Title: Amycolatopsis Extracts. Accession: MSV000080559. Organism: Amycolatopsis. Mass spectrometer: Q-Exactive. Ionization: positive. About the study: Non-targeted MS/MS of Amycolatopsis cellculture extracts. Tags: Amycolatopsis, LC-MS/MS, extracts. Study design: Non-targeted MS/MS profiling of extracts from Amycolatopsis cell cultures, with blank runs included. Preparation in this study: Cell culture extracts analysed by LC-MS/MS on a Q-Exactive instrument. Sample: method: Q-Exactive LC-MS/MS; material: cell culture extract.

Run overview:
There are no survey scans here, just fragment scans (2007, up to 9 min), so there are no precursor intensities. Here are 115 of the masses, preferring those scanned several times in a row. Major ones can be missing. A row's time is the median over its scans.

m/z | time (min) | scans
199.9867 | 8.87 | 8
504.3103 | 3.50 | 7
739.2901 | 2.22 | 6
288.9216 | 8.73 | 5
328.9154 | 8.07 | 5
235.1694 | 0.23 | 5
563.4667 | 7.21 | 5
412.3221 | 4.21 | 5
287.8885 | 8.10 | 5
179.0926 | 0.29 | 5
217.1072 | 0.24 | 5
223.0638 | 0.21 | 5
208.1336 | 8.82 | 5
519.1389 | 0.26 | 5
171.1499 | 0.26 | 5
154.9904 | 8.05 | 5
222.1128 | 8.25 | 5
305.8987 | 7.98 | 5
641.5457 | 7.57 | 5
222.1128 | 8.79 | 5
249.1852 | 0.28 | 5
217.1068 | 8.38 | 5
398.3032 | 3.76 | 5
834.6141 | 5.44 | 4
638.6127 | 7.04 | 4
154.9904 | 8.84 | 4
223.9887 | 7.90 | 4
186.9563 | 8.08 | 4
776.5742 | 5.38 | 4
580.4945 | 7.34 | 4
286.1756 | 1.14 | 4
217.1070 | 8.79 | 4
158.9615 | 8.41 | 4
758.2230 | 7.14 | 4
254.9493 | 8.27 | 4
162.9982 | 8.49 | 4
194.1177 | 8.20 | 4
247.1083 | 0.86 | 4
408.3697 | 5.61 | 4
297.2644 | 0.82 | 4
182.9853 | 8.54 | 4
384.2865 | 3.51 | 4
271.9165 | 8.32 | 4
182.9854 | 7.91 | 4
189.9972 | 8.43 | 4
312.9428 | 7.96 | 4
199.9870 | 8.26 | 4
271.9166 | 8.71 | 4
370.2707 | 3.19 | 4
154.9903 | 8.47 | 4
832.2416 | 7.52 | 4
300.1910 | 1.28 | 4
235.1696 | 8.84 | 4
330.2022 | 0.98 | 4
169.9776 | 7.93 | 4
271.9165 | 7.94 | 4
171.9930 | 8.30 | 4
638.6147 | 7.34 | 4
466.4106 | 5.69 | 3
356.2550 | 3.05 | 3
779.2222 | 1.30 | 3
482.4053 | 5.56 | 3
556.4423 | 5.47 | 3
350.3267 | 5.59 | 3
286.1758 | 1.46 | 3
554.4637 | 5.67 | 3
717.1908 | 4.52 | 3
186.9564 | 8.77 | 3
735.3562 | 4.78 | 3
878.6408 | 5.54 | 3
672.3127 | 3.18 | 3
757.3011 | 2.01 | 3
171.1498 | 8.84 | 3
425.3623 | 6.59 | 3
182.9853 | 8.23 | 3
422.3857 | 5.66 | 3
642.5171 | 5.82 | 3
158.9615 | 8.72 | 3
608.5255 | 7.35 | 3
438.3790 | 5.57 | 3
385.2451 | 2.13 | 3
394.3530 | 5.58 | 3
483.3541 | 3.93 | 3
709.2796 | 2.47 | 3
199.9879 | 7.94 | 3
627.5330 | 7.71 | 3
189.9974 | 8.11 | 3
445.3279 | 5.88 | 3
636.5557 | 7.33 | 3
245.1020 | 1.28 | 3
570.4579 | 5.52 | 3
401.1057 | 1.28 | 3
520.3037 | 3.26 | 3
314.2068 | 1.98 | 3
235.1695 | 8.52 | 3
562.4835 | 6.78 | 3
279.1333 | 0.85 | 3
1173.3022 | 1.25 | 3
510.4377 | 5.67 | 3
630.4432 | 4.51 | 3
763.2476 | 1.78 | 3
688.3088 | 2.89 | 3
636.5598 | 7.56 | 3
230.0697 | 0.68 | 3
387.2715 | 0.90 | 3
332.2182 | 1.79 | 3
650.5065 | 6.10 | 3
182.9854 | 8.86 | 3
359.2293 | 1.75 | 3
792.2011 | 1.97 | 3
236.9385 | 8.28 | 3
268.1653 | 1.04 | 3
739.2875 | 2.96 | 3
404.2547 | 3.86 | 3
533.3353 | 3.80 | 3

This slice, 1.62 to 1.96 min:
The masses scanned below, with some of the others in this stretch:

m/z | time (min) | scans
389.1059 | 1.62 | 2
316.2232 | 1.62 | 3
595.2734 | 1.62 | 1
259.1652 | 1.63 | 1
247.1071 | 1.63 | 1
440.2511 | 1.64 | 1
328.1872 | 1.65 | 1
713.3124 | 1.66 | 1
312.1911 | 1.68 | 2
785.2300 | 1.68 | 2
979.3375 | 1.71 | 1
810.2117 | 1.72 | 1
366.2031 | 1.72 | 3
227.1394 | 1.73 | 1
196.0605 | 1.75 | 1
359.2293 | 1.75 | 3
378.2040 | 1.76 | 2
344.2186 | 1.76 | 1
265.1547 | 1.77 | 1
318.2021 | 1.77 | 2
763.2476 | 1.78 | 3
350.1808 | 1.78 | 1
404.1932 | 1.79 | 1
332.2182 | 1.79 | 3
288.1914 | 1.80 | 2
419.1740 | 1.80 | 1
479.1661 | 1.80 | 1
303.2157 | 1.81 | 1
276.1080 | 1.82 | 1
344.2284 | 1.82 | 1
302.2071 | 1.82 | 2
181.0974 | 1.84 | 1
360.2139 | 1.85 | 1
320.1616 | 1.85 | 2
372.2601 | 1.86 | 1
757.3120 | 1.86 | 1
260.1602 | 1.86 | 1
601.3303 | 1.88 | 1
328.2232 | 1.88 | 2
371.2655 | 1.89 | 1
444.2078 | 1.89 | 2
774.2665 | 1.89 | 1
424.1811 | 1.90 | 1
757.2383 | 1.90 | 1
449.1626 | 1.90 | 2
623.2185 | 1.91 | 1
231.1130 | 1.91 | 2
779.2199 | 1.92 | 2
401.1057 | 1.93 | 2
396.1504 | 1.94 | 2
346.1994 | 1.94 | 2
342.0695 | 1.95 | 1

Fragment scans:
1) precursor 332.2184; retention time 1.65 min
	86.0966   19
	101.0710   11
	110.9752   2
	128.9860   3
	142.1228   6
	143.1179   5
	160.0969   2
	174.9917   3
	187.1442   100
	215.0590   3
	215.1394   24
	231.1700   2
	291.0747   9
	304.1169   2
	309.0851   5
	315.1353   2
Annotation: Ion C15H30N3O5+, likely [M+H]+ of C15H29N3O5; structure open.
Ranked candidates for C15H29N3O5 [M+H]+:
Thr-Leu-Val, CC(C)CC(NC(=O)C(N)C(C)O)C(=O)NC(C(=O)O)C(C)C (0.16)
Thr-Ile-Val, CCC(C)C(NC(=O)C(N)C(C)O)C(=O)NC(C(=O)O)C(C)C (0.11)
other (0.73)
Peaks:
215.1394 C10H19N2O3+ (loss of C5H11NO2)
187.1442 C9H19N2O2+ (loss of C6H11NO3)
143.1179 C7H15N2O+ (loss of C8H15NO4)
142.1228 C8H16NO+ (loss of C7H14N2O4)
101.0710 C4H9N2O+
86.0966 C5H12N+

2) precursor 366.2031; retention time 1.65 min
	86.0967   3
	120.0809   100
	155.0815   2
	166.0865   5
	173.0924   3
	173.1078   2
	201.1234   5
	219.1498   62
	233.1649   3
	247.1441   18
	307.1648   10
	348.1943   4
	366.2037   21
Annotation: Ion C18H28N3O5+, likely [M+H]+ of C18H27N3O5; structure open.
Peaks:
366.2037 C18H28N3O5+ (precursor)
307.1648 C16H23N2O4+ (loss of C2H5NO)
247.1441 C14H19N2O2+ (loss of C4H9NO3)
219.1498 C13H19N2O+ (loss of C5H9NO4)
201.1234 C9H17N2O3+ (loss of C9H11NO2)
166.0865 C9H12NO2+
120.0809 C8H10N+

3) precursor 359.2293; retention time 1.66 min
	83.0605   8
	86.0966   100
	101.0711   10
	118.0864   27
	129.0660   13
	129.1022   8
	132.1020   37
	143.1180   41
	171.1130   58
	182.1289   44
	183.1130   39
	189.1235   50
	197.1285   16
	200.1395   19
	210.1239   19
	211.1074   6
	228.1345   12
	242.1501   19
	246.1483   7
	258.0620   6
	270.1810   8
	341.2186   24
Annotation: Ion C16H31N4O5+, likely [M+H]+ of C16H30N4O5; structure open.
Peaks:
341.2186 C16H29N4O4+ (loss of H2O)
270.1810 C13H24N3O3+ (loss of C3H7NO2)
246.1483 C15H20NO2+
242.1501 C11H20N3O3+ (loss of C5H11NO2)
228.1345 C10H18N3O3+ (loss of C6H13NO2)
211.1074 C10H15N2O3+ (loss of C6H16N2O2)
210.1239 C10H16N3O2+ (loss of C6H15NO3)
200.1395 C9H18N3O2+ (loss of C7H13NO3)
197.1285 C10H17N2O2+ (loss of C6H14N2O3)
189.1235 C8H17N2O3+ (loss of C8H14N2O2)
183.1130 C9H15N2O2+ (loss of C7H16N2O3)
182.1289 C9H16N3O+ (loss of C7H15NO4)
171.1130 C8H15N2O2+ (loss of C8H16N2O3)
143.1180 C7H15N2O+
132.1020 C6H14NO2+
129.1022 C6H13N2O+
129.0660 C5H9N2O2+
118.0864 C5H12NO2+
101.0711 C4H9N2O+
86.0966 C5H12N+
83.0605 C4H7N2+

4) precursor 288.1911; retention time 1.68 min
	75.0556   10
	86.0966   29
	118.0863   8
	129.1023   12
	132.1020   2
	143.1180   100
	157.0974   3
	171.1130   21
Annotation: Ion C13H26N3O4+, likely [M+H]+ of C13H25N3O4; structure open.
Ranked candidates for C13H25N3O4 [M+H]+:
Gly-Ile-Val, CCC(C)C(NC(=O)CN)C(=O)NC(C(=O)O)C(C)C (0.23)
Gly-Leu-Val, CC(C)CC(NC(=O)CN)C(=O)NC(C(=O)O)C(C)C (0.07)
other (0.70)
Peaks:
171.1130 C8H15N2O2+ (loss of C5H11NO2)
143.1180 C7H15N2O+ (loss of C6H11NO3)
129.1023 C6H13N2O+ (loss of C7H13NO3)
118.0863 C5H12NO2+ (loss of C8H14N2O2)
86.0966 C5H12N+
75.0556 C2H7N2O+

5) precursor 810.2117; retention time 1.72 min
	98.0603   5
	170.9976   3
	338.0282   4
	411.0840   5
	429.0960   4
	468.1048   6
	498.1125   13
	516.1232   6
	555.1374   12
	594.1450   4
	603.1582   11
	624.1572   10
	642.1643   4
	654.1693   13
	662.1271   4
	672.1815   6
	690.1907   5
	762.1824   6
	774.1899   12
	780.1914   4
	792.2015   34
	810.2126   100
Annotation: Precursor loses H2O to 792.2015, 2 H2O to 774.1899. Small ions: 98.0603 C5H8NO+.

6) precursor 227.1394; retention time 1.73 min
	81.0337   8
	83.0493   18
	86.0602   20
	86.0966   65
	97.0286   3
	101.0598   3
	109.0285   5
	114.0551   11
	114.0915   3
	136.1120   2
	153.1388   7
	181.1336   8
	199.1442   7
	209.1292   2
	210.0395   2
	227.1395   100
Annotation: Ion formula C11H19N2O3+; adduct and structure open. Likely class: Carboxylic acids and derivatives.
Peaks:
227.1395 C11H19N2O3+ (precursor)
199.1442 C10H19N2O2+ (loss of CO)
181.1336 C10H17N2O+ (loss of CH2O2)
153.1388 C9H17N2+ (loss of C2H2O3)
114.0915 C6H12NO+ (loss of C5H7NO2)
114.0551 C5H8NO2+ (loss of C6H11NO)
109.0285 C6H5O2+ (loss of C5H14N2O)
101.0598 C5H9O2+ (loss of C6H10N2O)
97.0286 C5H5O2+ (loss of C6H14N2O)
86.0966 C5H12N+ (loss of C6H7NO3)
86.0602 C4H8NO+ (loss of C7H11NO2)
83.0493 C5H7O+ (loss of C6H12N2O2)
81.0337 C5H5O+ (loss of C6H14N2O2)

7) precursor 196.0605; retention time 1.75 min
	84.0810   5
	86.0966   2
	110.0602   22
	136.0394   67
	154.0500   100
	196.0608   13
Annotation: Ion C9H10NO4+, likely [M+H]+ of C9H9NO4; structure open.
Ranked candidates for C9H9NO4 [M+H]+:
3-Acetamido-4-hydroxybenzoic acid, CC(=O)Nc1cc(C(=O)O)ccc1O (0.33)
4-acetamido-3-hydroxybenzoic acid, CC(=O)Nc1ccc(C(=O)O)cc1O (0.04)
other (0.63)
Peaks:
196.0608 C9H10NO4+ (precursor)
154.0500 C7H8NO3+ (loss of C2H2O)
136.0394 C7H6NO2+ (loss of C2H4O2)
110.0602 C6H8NO+ (loss of C3H2O3)

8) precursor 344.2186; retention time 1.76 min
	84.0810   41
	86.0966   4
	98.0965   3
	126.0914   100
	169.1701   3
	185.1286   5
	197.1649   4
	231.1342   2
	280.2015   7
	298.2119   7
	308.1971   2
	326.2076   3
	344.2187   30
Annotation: Tentative composition C16H30N3O5+.
Peaks:
344.2187 C16H30N3O5+ (precursor)
298.2119 C15H28N3O3+ (loss of CH2O2)
280.2015 C15H26N3O2+ (loss of CH2O2 + H2O)
197.1649 C11H21N2O+ (loss of C5H9NO4)
185.1286 C9H17N2O2+ (loss of C7H13NO3)
126.0914 C7H12NO+
84.0810 C5H10N+

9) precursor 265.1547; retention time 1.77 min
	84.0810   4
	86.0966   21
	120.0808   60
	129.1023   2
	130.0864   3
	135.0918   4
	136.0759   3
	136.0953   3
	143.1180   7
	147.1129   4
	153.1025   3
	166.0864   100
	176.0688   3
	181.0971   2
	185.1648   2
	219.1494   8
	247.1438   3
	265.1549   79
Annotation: Ion formula C14H21N2O3+; adduct and structure open.
Peaks:
265.1549 C14H21N2O3+ (precursor)
219.1494 C13H19N2O+ (loss of CH2O2)
166.0864 C9H12NO2+ (loss of C5H9NO)
143.1180 C7H15N2O+ (loss of C7H6O2)
120.0808 C8H10N+ (loss of C6H11NO3)
86.0966 C5H12N+ (loss of C9H9NO3)
84.0810 C5H10N+ (loss of C9H11NO3)

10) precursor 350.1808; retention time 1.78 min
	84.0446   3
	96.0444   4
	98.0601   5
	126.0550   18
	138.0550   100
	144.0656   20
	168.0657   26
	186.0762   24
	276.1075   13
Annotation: Ion C15H28NO8+, likely [M+H]+ of C15H27NO8; structure open.
Peaks:
276.1075 C11H18NO7+ (loss of C4H10O)
186.0762 C8H12NO4+ (loss of C7H16O4)
168.0657 C8H10NO3+
144.0656 C6H10NO3+
138.0550 C7H8NO2+
126.0550 C6H8NO2+
98.0601 C5H8NO+

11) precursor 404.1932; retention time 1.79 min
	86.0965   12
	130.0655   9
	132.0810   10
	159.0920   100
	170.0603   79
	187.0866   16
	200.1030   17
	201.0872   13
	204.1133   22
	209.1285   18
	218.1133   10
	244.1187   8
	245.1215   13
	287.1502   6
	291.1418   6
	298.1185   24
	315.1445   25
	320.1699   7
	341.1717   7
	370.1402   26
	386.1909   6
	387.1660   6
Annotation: [M+H]+ of C19H25N5O5; a weak lead is CC(NC(=O)C(CCC(N)=O)NC(=O)C(N)Cc1c[nH]c2ccccc12)C(=O)O or something close to it.
Peaks:
387.1660 C19H23N4O5+ (loss of NH3)
315.1445 C16H19N4O3+ (loss of C3H7NO2)
298.1185 C16H16N3O3+ (loss of C3H10N2O2)
287.1502 C15H19N4O2+ (loss of C4H7NO3)
218.1133 C8H16N3O4+ (loss of C11H10N2O)
209.1285 C11H17N2O2+ (loss of C8H9N3O3)
204.1133 C11H14N3O+
201.0872 C8H13N2O4+
200.1030 C8H14N3O3+
187.0866 C11H11N2O+
170.0603 C11H8NO+
159.0920 C10H11N2+
132.0810 C9H10N+
130.0655 C9H8N+
86.0965 C5H12N+

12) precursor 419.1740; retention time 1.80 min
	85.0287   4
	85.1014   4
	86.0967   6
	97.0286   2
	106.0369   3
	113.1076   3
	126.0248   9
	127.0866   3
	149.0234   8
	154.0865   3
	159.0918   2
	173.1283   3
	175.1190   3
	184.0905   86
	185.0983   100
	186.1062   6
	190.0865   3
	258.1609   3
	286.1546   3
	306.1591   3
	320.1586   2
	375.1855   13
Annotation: Precursor loses CO2 to 375.1855. Small ions: 86.0967 C5H12N+.

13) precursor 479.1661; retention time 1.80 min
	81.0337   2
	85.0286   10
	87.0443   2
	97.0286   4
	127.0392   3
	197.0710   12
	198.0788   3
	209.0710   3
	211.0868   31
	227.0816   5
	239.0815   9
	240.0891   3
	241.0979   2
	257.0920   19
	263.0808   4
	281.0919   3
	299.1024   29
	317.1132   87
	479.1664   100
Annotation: Ion C22H27N2O10+, likely [M+H]+ of C22H26N2O10; structure open.
Peaks:
479.1664 C22H27N2O10+ (precursor)
317.1132 C16H17N2O5+ (loss of C6H10O5)
299.1024 C16H15N2O4+ (loss of C6H12O6)
263.0808 C16H11N2O2+
257.0920 C14H13N2O3+
239.0815 C14H11N2O2+
227.0816 C13H11N2O2+
211.0868 C13H11N2O+
197.0710 C12H9N2O+
97.0286 C5H5O2+
85.0286 C4H5O2+

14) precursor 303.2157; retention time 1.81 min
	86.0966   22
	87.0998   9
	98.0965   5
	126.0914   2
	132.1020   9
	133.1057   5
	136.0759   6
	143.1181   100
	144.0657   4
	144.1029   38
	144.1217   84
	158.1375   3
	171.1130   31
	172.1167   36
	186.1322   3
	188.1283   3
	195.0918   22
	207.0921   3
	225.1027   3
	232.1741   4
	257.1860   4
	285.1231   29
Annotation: Small ions: 98.0965 C6H12N+, 86.0966 C5H12N+.

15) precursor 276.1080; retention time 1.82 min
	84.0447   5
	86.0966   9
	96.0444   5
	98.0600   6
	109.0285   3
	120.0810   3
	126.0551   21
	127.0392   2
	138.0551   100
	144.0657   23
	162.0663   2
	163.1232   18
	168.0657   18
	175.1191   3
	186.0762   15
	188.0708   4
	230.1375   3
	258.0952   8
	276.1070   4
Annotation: Ion formula C11H18NO7+; adduct and structure open.
Peaks:
276.1070 C11H18NO7+ (precursor)
186.0762 C8H12NO4+ (loss of C3H6O3)
168.0657 C8H10NO3+ (loss of C3H8O4)
144.0657 C6H10NO3+ (loss of C5H8O4)
138.0551 C7H8NO2+ (loss of C4H10O5)
126.0551 C6H8NO2+ (loss of C5H10O5)
98.0600 C5H8NO+ (loss of C6H10O6)
96.0444 C5H6NO+ (loss of C6H12O6)
86.0966 C5H12N+ (loss of C6H6O7)
84.0447 C4H6NO+ (loss of C7H12O6)

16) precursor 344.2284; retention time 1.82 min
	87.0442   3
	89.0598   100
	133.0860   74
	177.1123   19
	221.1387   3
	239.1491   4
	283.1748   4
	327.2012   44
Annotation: [M+NH4]+ of C14H30O8: heptaethylene glycol, OCCOCCOCCOCCOCCOCCOCCO.
Ranked candidates for C14H30O8 [M+NH4]+:
heptaethylene glycol, OCCOCCOCCOCCOCCOCCOCCO (0.96)
other (0.04)
Peaks:
327.2012 C14H31O8+ (loss of NH3)
177.1123 C8H17O4+
133.0860 C6H13O3+
89.0598 C4H9O2+

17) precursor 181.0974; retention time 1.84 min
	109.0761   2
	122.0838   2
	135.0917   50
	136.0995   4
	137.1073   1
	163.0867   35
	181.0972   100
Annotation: Ion formula C9H13N2O2+; adduct and structure open.
Peaks:
181.0972 C9H13N2O2+ (precursor)
163.0867 C9H11N2O+ (loss of H2O)
135.0917 C8H11N2+ (loss of CH2O2)

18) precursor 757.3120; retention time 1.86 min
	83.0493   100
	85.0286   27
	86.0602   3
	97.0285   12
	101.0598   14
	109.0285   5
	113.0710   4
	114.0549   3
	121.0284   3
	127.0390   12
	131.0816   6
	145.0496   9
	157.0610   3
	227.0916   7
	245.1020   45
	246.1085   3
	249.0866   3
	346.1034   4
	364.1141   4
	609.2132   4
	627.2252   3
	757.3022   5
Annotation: Small ions: 131.0816 C5H11N2O2+, 85.0286 C4H5O2+, 83.0493 C5H7O+.

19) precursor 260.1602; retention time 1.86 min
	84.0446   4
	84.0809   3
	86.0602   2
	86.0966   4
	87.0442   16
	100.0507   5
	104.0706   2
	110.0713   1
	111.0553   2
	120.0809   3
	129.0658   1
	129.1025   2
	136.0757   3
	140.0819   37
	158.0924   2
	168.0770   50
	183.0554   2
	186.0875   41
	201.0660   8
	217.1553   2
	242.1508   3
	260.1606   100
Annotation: Formula candidates: C11H22N3O4+ 0.76. If right, neutral C11H21N3O4, [M+H]+. Under C11H22N3O4+: assigned product ions: 242.1508 C11H20N3O3+, 186.0875 C7H12N3O3+, 140.0819 C6H10N3O+, 136.0757 C8H10NO+, 120.0809 C8H10N+, 111.0553 C5H7N2O+, 104.0706 C4H10NO2+, 100.0507 C3H6N3O+, 87.0442 C4H7O2+, 86.0966 C5H12N+, 86.0602 C4H8NO+, 84.0809 C5H10N+, 84.0446 C4H6NO+.

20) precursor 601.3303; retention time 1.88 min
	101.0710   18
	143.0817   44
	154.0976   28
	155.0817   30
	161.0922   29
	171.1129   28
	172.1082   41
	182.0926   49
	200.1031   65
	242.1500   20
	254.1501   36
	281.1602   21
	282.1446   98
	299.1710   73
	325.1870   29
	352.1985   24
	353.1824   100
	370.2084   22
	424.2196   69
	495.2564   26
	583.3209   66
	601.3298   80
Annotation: Precursor loses H2O to 583.3209. Small ions: 161.0922 C6H13N2O3+, 143.0817 C6H11N2O2+, 101.0710 C4H9N2O+. Formula candidates: C25H45N8O9+ 0.16.

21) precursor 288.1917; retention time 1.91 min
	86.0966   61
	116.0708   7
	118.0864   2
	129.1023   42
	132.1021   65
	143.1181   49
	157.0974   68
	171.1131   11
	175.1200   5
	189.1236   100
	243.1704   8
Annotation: Ion C13H26N3O4+, likely [M+H]+ of C13H25N3O4; structure open.
Ranked candidates for C13H25N3O4 [M+H]+:
Val-Gly-Leu, CC(C)CC(NC(=O)CNC(=O)C(N)C(C)C)C(=O)O (0.23)
Val-Gly-Ile, CCC(C)C(NC(=O)CNC(=O)C(N)C(C)C)C(=O)O (0.16)
other (0.61)
Peaks:
243.1704 C12H23N2O3+ (loss of CH3NO)
189.1236 C8H17N2O3+ (loss of C5H9NO)
171.1131 C8H15N2O2+ (loss of C5H11NO2)
157.0974 C7H13N2O2+ (loss of C6H13NO2)
143.1181 C7H15N2O+ (loss of C6H11NO3)
132.1021 C6H14NO2+ (loss of C7H12N2O2)
129.1023 C6H13N2O+ (loss of C7H13NO3)
116.0708 C5H10NO2+ (loss of C8H16N2O2)
86.0966 C5H12N+

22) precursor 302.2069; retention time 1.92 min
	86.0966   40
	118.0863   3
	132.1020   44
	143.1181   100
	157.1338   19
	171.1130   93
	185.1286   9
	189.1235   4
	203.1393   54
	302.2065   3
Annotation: Ion C14H28N3O4+, likely [M+H]+ of C14H27N3O4; structure open.
Ranked candidates for C14H27N3O4 [M+H]+:
Val-Ala-Ile, CCC(C)C(NC(=O)C(C)NC(=O)C(N)C(C)C)C(=O)O (0.12)
Val-Ala-Leu, CC(C)CC(NC(=O)C(C)NC(=O)C(N)C(C)C)C(=O)O (0.09)
other (0.79)
Peaks:
302.2065 C14H28N3O4+ (precursor)
203.1393 C9H19N2O3+ (loss of C5H9NO)
185.1286 C9H17N2O2+ (loss of C5H11NO2)
171.1130 C8H15N2O2+ (loss of C6H13NO2)
157.1338 C8H17N2O+ (loss of C6H11NO3)
143.1181 C7H15N2O+ (loss of C7H13NO3)
132.1020 C6H14NO2+ (loss of C8H14N2O2)
86.0966 C5H12N+

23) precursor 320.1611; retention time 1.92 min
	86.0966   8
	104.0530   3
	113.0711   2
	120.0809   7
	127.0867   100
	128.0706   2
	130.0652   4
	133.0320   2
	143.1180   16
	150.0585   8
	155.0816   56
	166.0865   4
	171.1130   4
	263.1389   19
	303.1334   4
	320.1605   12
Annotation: Likely Gly-Pro-Phe, NCC(=O)N1CCCC1C(=O)NC(Cc1ccccc1)C(=O)O or a close isomer (C16H21N3O4, [M+H]+).
Peaks:
320.1605 C16H22N3O4+ (precursor)
263.1389 C14H19N2O3+ (loss of C2H3NO)
155.0816 C7H11N2O2+ (loss of C9H11NO2)
143.1180 C7H15N2O+ (loss of C9H7NO3)
130.0652 C9H8N+ (loss of C7H14N2O4)
127.0867 C6H11N2O+ (loss of C10H11NO3)
120.0809 C8H10N+
86.0966 C5H12N+

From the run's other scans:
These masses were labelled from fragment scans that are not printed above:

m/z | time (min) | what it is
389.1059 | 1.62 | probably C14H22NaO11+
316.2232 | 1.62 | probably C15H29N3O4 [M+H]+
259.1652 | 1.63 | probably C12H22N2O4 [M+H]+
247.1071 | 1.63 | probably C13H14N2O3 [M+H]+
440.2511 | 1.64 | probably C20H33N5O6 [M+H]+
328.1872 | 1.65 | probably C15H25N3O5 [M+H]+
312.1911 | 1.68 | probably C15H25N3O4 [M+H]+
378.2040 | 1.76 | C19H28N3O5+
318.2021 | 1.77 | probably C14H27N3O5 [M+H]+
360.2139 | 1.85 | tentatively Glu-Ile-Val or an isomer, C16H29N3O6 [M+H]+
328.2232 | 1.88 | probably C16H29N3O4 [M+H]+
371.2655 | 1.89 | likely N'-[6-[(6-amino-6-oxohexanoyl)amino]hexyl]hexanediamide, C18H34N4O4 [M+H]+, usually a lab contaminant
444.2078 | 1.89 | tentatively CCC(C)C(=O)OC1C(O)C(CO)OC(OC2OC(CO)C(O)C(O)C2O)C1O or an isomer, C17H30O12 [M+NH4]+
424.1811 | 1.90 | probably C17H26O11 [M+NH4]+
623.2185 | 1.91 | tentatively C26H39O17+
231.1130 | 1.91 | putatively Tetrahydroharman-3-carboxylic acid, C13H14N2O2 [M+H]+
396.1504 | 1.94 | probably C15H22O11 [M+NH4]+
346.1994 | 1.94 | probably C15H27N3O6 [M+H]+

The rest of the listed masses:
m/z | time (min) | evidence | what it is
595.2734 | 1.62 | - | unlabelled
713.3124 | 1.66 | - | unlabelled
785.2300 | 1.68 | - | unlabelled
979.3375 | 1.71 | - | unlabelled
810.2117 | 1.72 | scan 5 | unlabelled
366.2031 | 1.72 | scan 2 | probably C18H27N3O5 [M+H]+
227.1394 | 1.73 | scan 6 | C11H19N2O3+
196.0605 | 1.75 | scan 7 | probably C9H9NO4 [M+H]+
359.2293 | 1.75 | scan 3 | probably C16H30N4O5 [M+H]+
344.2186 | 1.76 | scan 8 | tentatively C16H30N3O5+
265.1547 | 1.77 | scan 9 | C14H21N2O3+
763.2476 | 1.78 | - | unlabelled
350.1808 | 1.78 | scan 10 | probably C15H27NO8 [M+H]+
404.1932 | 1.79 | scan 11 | tentatively CC(NC(=O)C(CCC(N)=O)NC(=O)C(N)Cc1c[nH]c2ccccc12)C(=O)O or an isomer, C19H25N5O5 [M+H]+
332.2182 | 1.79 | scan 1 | probably C15H29N3O5 [M+H]+
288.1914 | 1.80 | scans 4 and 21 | probably C13H25N3O4 [M+H]+
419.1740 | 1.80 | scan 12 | unlabelled
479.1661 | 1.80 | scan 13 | probably C22H26N2O10 [M+H]+
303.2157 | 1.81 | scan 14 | unlabelled
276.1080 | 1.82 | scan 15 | C11H18NO7+
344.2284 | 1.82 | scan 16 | heptaethylene glycol, C14H30O8 [M+NH4]+, usually a lab contaminant
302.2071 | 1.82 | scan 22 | probably C14H27N3O4 [M+H]+
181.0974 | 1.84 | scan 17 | C9H13N2O2+
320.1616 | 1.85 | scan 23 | likely Gly-Pro-Phe or an isomer, C16H21N3O4 [M+H]+
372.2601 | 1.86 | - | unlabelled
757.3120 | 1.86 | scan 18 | unlabelled
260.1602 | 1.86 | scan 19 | unlabelled
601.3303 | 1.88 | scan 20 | unlabelled
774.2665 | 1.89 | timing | probably [2M+NH4]+ of the molecule that gives 396.1504 (C15H22O11)
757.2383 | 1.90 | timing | probably [2M+H]+ of the molecule that gives 396.1504 (C15H22O11)
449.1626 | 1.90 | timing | probably [M+Na]+ of the molecule that gives 444.2078 (C17H30O12)
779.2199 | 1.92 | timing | probably [2M+Na]+ of the molecule that gives 396.1504 (C15H22O11)
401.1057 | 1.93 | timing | probably [M+Na]+ of the molecule that gives 396.1504 (C15H22O11)
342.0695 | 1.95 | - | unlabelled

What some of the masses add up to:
- At 1.89 min, 2 masses probably come from one molecule, tentatively CCC(C)C(=O)OC1C(O)C(CO)OC(OC2OC(CO)C(O)C(O)C2O)C1O or an isomer (C17H30O12): 444.2078 [M+NH4]+ and 449.1626 [M+Na]+.
- At 1.94 min, 5 masses probably come from one molecule, C15H22O11: 396.1504 [M+NH4]+, 401.1057 [M+Na]+, 757.2383 [2M+H]+, 779.2199 [2M+Na]+ and 774.2665 [2M+NH4]+.